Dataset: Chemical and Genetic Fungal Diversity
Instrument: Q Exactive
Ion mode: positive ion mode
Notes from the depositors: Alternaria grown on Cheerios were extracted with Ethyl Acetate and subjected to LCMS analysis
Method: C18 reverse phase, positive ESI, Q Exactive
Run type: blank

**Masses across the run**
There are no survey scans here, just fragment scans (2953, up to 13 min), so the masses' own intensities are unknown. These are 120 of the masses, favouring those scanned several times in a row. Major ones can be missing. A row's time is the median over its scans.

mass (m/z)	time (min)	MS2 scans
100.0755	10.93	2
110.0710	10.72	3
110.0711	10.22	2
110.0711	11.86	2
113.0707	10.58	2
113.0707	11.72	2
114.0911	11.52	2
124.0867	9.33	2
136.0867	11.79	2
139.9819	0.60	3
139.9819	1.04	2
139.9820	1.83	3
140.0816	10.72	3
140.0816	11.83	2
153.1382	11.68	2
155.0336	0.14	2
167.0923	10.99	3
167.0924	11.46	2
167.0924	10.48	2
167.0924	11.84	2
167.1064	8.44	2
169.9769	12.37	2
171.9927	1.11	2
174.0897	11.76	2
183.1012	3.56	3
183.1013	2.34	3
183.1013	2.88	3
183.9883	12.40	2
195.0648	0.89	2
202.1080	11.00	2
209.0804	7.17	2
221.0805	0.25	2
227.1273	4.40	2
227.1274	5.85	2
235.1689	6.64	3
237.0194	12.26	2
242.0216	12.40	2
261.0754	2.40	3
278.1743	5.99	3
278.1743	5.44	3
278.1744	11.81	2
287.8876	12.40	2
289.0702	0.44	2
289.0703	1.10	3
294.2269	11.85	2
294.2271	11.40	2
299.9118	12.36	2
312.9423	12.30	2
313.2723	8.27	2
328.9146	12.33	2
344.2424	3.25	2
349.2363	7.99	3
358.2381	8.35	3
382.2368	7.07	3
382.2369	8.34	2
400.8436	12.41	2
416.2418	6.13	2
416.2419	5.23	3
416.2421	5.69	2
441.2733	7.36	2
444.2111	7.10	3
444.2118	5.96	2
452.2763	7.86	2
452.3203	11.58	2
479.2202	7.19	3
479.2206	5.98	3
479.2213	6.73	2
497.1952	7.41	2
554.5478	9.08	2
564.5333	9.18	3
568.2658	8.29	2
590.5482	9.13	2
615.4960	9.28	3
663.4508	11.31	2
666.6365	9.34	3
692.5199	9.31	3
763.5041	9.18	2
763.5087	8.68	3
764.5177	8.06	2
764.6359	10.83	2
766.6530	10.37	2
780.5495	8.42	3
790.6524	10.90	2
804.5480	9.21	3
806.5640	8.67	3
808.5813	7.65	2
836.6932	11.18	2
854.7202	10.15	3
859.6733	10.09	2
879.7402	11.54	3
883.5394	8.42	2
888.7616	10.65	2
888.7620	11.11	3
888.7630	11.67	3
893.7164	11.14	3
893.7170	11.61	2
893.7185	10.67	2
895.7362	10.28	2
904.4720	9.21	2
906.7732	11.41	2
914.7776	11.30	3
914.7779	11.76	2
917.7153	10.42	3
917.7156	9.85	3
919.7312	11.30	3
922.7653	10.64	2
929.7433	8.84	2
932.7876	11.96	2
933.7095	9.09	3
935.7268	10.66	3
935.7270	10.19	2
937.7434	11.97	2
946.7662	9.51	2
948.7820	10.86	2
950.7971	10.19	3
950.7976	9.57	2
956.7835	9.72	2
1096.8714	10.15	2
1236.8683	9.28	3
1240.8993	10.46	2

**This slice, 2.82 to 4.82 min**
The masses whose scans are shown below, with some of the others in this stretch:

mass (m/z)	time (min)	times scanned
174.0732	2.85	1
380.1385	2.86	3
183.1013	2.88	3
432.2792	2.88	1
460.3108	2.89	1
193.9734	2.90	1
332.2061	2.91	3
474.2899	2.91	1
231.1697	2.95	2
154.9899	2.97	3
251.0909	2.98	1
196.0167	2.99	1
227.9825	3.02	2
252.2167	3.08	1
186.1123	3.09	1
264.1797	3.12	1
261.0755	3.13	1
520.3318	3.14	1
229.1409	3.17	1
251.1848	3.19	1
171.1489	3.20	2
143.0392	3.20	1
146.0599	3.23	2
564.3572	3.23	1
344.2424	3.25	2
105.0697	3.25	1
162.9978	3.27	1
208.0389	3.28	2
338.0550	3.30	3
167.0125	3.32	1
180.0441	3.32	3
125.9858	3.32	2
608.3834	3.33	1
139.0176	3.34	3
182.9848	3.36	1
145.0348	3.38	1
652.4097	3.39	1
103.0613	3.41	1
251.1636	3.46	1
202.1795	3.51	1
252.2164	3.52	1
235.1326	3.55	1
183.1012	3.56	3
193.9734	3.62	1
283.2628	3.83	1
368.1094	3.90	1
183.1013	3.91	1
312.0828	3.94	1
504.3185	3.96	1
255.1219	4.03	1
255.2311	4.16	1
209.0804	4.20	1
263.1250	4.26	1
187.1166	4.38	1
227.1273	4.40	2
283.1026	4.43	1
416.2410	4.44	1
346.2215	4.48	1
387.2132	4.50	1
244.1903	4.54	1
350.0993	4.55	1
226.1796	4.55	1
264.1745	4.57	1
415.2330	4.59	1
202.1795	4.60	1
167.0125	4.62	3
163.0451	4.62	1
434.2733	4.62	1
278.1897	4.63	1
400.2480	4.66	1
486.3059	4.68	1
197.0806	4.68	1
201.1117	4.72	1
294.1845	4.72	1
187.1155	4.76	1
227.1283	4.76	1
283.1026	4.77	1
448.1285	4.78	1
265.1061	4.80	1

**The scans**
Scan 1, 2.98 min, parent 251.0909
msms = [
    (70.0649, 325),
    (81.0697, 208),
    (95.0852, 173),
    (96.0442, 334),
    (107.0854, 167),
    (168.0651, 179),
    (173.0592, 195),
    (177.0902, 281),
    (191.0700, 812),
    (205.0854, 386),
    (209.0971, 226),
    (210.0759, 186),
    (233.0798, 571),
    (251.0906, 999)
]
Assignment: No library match. No confident formula. Neutral losses: H2O to 233.0798, CH2O2 to 205.0854, C2H4O2 to 191.0700, C2H2O3 to 177.0902. By mass alone: 107.0854 C8H11+, 96.0442 C5H6NO+, 95.0852 C7H11+, 81.0697 C6H9+, 70.0649 C4H8N+.

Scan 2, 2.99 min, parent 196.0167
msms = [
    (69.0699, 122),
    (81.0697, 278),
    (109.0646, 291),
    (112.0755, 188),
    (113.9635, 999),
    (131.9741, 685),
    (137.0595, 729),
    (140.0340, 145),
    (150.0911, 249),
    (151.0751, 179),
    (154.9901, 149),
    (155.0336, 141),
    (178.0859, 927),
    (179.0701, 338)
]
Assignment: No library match. No confident formula.

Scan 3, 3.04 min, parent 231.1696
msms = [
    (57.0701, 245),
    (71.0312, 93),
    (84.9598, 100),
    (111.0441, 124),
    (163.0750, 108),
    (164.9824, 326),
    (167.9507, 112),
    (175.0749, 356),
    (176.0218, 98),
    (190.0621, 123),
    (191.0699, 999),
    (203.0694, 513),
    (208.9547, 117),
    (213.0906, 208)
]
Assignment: Best ion formula, uncertain: C11H23N2O3+. This scan alone may not settle the call.

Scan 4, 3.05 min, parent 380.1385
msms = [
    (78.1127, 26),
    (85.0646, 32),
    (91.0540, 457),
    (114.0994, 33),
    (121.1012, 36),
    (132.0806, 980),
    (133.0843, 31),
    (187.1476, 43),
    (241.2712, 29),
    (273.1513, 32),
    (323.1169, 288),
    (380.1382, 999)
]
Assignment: [M+H]+ of C24H17N3O2, probably Benzomalvin B, CN1C(=O)c2ccccc2-n2c(nc3ccccc3c2=O)C1=Cc1ccccc1. Confidence 0.72.
Chance of each structure for C24H17N3O2 [M+H]+:
0.72 Benzomalvin B, CN1C(=O)c2ccccc2-n2c(nc3ccccc3c2=O)C1=Cc1ccccc1
0.28 none of these
Peak formulas, by exact mass:
91.0540 = C7H7+ benzyl/tropylium
132.0806 = C9H10N+
323.1169 = C22H15N2O+
380.1382 = C24H18N3O2+ precursor

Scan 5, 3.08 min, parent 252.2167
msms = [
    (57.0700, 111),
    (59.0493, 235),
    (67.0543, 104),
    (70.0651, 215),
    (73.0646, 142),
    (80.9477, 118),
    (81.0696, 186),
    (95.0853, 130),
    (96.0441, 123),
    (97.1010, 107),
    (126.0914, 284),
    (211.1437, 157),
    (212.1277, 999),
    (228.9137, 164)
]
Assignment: Best ion formula, uncertain: C12H30NO4+. This scan alone may not settle the call.

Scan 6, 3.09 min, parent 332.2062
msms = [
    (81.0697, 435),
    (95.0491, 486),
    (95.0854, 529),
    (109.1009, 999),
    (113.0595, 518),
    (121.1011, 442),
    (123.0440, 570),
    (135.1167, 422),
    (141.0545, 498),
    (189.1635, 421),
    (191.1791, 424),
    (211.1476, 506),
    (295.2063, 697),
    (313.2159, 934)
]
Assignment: Best ion formula, uncertain: C16H30NO6+. Confidence 0.84.
Peak formulas, by exact mass:
81.0697 = C6H9+
95.0491 = C6H7O+
95.0854 = C7H11+
109.1009 = C8H13+
113.0595 = C6H9O2+
121.1011 = C9H13+
123.0440 = C7H7O2+
135.1167 = C10H15+
141.0545 = C7H9O3+
189.1635 = C14H21+
191.1791 = C14H23+

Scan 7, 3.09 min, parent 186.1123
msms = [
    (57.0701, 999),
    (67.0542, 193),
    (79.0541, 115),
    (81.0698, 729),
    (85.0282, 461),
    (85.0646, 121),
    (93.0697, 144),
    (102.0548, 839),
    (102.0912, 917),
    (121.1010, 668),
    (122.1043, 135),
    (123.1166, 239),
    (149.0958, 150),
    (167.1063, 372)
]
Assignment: Likely formula C9H15NO3 ([M+H]+, ion C9H16NO3+). Confidence 0.83.
Chance of each structure for C9H15NO3 [M+H]+:
0.07 CC(=O)CC(=O)NC(=O)CC(C)C (in silico)
0.06 2-methyl-N-(3-oxobutanoyl)butanamide, CCC(C)C(=O)NC(=O)CC(C)=O
0.04 N-(3-oxobutanoyl)pentanamide, CCCCC(=O)NC(=O)CC(C)=O
0.83 none of these
Peak formulas, by exact mass:
57.0701 = C4H9+
67.0542 = C5H7+
79.0541 = C6H7+
81.0698 = C6H9+
85.0282 = C4H5O2+
85.0646 = C5H9O+
93.0697 = C7H9+
102.0548 = C4H8NO2+
102.0912 = C5H12NO+

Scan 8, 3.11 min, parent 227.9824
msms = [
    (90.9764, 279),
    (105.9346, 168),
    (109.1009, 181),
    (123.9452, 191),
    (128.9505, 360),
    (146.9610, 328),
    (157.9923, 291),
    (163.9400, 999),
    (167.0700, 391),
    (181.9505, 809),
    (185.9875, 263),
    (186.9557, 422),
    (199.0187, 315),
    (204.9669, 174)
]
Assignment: Likely iron adduct ion: FeC6H8N2O4+. Confidence 0.87.

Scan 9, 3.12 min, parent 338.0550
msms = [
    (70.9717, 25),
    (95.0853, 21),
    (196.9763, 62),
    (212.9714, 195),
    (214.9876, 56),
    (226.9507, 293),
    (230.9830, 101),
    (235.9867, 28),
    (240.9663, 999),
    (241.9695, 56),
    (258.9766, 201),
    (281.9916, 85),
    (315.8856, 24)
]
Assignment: Likely inorganic or metal-containing ion. Confidence 0.80.

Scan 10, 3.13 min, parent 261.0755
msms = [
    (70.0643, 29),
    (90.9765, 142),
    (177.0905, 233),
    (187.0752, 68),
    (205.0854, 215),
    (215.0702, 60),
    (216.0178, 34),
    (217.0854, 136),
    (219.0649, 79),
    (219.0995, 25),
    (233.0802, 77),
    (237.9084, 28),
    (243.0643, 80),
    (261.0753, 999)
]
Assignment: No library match. No confident formula. Neutral losses: H2O to 243.0643, CO to 233.0802, C2H2O to 219.0649, CO2 to 217.0854.

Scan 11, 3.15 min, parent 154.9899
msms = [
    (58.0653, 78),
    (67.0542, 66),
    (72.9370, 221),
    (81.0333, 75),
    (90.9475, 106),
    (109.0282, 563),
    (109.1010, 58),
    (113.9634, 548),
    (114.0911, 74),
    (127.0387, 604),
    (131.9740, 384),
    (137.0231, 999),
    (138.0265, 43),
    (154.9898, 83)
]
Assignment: Likely iron adduct ion: FeC4H7N2O+. This scan alone may not settle the call. Confidence 0.91.

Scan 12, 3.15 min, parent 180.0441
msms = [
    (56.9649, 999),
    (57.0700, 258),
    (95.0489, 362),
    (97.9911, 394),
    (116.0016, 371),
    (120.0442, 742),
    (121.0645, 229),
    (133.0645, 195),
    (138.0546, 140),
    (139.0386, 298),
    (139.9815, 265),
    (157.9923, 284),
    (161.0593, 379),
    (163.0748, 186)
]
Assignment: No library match. No confident formula. By mass alone: 57.0700 C4H9+.

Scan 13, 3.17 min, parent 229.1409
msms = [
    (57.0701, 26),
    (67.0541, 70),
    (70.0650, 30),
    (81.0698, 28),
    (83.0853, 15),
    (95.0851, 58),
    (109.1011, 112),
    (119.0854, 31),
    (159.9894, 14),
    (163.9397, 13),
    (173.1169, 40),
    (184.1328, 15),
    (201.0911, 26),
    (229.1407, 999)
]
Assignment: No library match. No confident formula. By mass alone: 173.1169 C9H17O3+, 70.0650 C4H8N+, 57.0701 C4H9+.

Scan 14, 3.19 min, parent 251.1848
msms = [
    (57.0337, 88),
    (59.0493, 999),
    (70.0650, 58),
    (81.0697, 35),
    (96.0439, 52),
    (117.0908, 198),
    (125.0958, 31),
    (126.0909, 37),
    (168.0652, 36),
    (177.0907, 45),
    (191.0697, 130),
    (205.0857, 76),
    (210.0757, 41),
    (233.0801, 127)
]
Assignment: Likely formula C12H26O5 ([M+H]+, ion C12H27O5+). Confidence 0.91. Class: Organooxygen compounds. This scan alone may not settle the call.
Chance of each structure for C12H26O5 [M+H]+:
0.47 Tetrapropylene glycol, CC(O)COC(C)COC(C)COC(C)CO
0.04 CC(O)COC(C)COCC(C)OCC(C)O
0.03 CC(O)COCC(C)OC(C)COCC(C)O
0.46 none of these
Peak formulas, by exact mass:
57.0337 = C3H5O+
59.0493 = C3H7O+
117.0908 = C6H13O2+

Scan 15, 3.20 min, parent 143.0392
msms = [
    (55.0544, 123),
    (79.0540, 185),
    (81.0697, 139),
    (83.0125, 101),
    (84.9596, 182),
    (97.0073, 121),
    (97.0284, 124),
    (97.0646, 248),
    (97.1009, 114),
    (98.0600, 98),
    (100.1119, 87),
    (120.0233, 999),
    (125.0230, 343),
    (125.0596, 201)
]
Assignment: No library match. No confident formula. By mass alone: 98.0600 C5H8NO+, 97.0646 C6H9O+, 81.0697 C6H9+, 79.0540 C6H7+, 55.0544 C4H7+.

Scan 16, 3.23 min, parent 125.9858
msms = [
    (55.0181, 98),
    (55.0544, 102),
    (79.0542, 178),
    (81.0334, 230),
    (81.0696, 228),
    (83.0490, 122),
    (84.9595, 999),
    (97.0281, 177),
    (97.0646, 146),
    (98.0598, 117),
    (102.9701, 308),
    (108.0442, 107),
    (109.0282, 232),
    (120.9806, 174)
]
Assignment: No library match. No confident formula.

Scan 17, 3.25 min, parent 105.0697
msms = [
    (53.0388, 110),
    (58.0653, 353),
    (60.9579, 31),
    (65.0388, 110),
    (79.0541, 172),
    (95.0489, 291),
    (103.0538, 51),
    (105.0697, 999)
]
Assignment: Ion formula C8H9+; adduct and structure open.

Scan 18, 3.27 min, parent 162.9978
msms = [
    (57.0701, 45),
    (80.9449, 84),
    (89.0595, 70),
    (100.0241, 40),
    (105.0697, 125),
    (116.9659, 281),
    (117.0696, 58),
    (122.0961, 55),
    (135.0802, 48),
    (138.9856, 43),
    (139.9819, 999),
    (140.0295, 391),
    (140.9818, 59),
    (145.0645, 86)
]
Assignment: Likely inorganic or metal-containing ion. This scan alone may not settle the call. Confidence 0.78.

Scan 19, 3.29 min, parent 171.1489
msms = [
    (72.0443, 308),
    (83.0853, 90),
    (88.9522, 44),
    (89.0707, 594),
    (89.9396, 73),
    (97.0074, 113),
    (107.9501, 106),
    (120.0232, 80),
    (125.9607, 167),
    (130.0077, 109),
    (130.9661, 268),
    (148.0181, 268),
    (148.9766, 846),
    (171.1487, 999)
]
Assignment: Best ion formula, uncertain: C9H19N2O+.

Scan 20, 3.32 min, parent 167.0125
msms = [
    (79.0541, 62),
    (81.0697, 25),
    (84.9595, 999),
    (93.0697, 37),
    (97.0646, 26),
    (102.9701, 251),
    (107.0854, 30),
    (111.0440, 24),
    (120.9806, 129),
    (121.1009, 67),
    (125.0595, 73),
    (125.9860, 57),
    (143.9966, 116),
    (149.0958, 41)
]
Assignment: Likely inorganic or metal-containing ion. Confidence 0.80.

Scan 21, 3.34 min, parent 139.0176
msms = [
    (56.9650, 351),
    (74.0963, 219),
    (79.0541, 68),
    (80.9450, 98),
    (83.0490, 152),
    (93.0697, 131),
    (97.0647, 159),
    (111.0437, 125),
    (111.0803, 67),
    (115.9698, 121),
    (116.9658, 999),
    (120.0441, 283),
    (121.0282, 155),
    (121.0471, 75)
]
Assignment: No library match. No confident formula.

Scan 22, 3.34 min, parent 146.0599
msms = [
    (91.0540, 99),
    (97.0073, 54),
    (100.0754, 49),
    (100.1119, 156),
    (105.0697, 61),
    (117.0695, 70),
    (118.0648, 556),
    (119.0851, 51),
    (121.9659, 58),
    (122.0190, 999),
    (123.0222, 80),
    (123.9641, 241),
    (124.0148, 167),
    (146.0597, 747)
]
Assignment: Best ion formula, uncertain: C9H8NO+. Much of the strong signal is not assigned to this ion.

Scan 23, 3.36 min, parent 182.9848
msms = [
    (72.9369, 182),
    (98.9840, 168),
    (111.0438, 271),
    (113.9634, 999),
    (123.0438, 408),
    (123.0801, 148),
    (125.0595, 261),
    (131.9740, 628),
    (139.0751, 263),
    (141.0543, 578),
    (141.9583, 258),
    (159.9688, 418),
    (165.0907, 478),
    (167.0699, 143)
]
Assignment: Likely iron adduct ion: FeC5H7N2O2+. Confidence 0.65.

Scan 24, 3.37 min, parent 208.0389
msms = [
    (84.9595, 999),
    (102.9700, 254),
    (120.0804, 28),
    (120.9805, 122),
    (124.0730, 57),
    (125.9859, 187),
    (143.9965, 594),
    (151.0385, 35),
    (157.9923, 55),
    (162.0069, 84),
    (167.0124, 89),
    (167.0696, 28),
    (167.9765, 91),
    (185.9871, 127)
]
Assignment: Likely calcium adduct ion: CaC7H10N3O2+. Confidence 0.63.

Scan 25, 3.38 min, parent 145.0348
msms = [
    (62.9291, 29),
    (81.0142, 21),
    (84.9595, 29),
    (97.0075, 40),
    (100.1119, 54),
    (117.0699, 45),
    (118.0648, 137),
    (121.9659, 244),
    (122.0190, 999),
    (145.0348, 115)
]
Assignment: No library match. No confident formula.

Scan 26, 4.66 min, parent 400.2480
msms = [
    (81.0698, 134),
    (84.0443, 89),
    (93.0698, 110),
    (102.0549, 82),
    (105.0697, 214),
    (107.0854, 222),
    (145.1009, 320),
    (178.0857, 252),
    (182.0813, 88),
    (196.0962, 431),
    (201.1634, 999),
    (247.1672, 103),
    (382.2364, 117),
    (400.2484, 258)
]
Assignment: Likely formula C24H33NO4 ([M+H]+, ion C24H34NO4+). Confidence 0.74.
Peak formulas, by exact mass:
81.0698 = C6H9+
84.0443 = C4H6NO+
93.0698 = C7H9+
102.0549 = C4H8NO2+
105.0697 = C8H9+
107.0854 = C8H11+
145.1009 = C11H13+
178.0857 = C10H12NO2+
182.0813 = C9H12NO3+
196.0962 = C10H14NO3+
201.1634 = C15H21+
382.2364 = C24H32NO3+
400.2484 = C24H34NO4+ precursor

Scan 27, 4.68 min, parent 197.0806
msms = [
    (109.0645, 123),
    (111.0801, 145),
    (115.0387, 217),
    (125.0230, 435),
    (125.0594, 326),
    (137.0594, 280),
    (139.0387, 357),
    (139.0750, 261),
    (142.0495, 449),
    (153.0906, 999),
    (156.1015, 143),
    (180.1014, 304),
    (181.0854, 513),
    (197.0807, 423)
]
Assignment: Ion formula C10H13O4+; adduct and structure open. Confidence 0.99.
Peak formulas, by exact mass:
109.0645 = C7H9O+
111.0801 = C7H11O+
115.0387 = C5H7O3+
125.0230 = C6H5O3+
125.0594 = C7H9O2+
137.0594 = C8H9O2+
139.0387 = C7H7O3+
139.0750 = C8H11O2+
153.0906 = C9H13O2+
197.0807 = C10H13O4+ precursor

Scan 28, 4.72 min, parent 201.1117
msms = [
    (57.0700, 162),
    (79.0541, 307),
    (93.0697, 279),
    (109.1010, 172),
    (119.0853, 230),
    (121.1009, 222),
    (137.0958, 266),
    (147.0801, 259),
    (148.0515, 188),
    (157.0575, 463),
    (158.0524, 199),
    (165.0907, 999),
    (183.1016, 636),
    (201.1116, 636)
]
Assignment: Likely formula C10H16O4 ([M+H]+, ion C10H17O4+). Confidence 0.90.
Peak formulas, by exact mass:
57.0700 = C4H9+
79.0541 = C6H7+
93.0697 = C7H9+
109.1010 = C8H13+
119.0853 = C9H11+
121.1009 = C9H13+
137.0958 = C9H13O+
147.0801 = C10H11O+
165.0907 = C10H13O2+
183.1016 = C10H15O3+
201.1116 = C10H17O4+ precursor

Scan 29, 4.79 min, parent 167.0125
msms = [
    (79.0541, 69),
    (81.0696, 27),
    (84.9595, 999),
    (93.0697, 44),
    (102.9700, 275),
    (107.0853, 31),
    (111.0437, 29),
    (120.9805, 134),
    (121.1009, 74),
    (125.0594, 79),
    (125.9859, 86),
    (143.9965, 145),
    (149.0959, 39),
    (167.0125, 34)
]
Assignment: Likely inorganic or metal-containing ion. Confidence 0.80.

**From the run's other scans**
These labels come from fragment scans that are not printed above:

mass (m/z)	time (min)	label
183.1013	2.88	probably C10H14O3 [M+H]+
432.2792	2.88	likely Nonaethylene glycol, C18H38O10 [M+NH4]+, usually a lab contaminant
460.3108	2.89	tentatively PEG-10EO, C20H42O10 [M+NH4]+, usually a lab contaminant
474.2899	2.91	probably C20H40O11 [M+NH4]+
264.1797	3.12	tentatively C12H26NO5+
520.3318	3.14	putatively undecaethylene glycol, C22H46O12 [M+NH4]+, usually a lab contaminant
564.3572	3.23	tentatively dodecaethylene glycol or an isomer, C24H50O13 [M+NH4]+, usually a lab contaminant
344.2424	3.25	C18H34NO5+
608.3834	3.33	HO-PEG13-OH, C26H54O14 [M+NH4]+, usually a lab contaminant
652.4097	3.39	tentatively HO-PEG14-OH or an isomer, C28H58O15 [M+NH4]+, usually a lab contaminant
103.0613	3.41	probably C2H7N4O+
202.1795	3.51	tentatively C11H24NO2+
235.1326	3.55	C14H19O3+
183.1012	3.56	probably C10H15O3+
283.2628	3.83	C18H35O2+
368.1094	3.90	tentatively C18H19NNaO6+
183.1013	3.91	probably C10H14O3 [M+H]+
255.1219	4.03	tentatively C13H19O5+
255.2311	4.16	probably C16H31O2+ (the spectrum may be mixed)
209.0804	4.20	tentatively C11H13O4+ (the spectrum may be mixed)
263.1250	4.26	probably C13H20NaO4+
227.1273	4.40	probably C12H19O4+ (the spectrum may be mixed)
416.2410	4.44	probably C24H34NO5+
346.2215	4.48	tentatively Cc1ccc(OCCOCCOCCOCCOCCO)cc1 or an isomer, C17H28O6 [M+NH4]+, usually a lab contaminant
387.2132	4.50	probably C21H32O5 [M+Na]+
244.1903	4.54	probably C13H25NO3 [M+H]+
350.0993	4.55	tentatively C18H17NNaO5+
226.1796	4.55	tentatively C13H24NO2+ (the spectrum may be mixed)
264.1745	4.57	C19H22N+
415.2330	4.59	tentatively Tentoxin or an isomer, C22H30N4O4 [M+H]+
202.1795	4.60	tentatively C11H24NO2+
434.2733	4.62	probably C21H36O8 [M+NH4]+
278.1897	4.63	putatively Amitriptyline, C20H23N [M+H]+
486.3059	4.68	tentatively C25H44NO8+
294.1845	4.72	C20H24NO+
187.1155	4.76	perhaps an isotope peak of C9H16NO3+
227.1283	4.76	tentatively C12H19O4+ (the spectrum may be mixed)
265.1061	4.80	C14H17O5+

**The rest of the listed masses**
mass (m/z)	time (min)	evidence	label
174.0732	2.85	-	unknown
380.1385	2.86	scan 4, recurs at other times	likely Benzomalvin B, C24H17N3O2 [M+H]+ (perhaps background, or a peak's tail)
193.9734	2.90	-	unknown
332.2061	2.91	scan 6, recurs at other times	tentatively C16H30NO6+ (perhaps background, or a peak's tail)
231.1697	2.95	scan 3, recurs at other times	tentatively C11H23N2O3+ (perhaps background, or a peak's tail)
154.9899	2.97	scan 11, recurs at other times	probably an iron adduct ion (perhaps background, or a peak's tail)
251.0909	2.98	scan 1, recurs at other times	unknown (perhaps background, or a peak's tail)
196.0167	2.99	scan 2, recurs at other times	unknown (perhaps background, or a peak's tail)
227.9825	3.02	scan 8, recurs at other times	probably an iron adduct ion (perhaps background, or a peak's tail)
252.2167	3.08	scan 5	tentatively C12H30NO4+
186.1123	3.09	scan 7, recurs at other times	probably C9H15NO3 [M+H]+ (perhaps background, or a peak's tail)
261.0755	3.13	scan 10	unknown
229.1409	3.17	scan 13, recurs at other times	unknown (perhaps background, or a peak's tail)
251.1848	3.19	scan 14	probably C12H26O5 [M+H]+
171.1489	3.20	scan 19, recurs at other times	tentatively C9H19N2O+ (perhaps background, or a peak's tail)
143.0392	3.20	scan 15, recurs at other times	unknown (perhaps background, or a peak's tail)
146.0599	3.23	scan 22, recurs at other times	tentatively C9H8NO+ (the spectrum may be mixed) (perhaps background, or a peak's tail)
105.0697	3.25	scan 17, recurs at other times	probably C8H9+ (perhaps background, or a peak's tail)
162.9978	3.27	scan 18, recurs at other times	probably an inorganic or metal-containing ion (perhaps background, or a peak's tail)
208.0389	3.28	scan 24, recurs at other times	probably a calcium adduct ion (perhaps background, or a peak's tail)
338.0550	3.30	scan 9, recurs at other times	probably an inorganic or metal-containing ion (perhaps background, or a peak's tail)
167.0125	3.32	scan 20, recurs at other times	probably an inorganic or metal-containing ion (perhaps background, or a peak's tail)
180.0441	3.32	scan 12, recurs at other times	unknown (perhaps background, or a peak's tail)
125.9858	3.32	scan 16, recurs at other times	unknown (perhaps background, or a peak's tail)
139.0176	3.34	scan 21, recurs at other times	unknown (perhaps background, or a peak's tail)
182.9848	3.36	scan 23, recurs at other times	probably an iron adduct ion (perhaps background, or a peak's tail)
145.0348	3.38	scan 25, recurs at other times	unknown (perhaps background, or a peak's tail)
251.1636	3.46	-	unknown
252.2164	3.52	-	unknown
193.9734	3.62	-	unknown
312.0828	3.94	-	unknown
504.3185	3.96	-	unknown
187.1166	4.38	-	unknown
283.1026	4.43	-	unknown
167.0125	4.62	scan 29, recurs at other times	probably an inorganic or metal-containing ion (perhaps background, or a peak's tail)
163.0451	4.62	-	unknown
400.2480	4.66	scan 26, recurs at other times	probably C24H33NO4 [M+H]+ (perhaps background, or a peak's tail)
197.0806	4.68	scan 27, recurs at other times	C10H13O4+ (perhaps background, or a peak's tail)
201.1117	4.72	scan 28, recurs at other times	probably C10H16O4 [M+H]+ (perhaps background, or a peak's tail)
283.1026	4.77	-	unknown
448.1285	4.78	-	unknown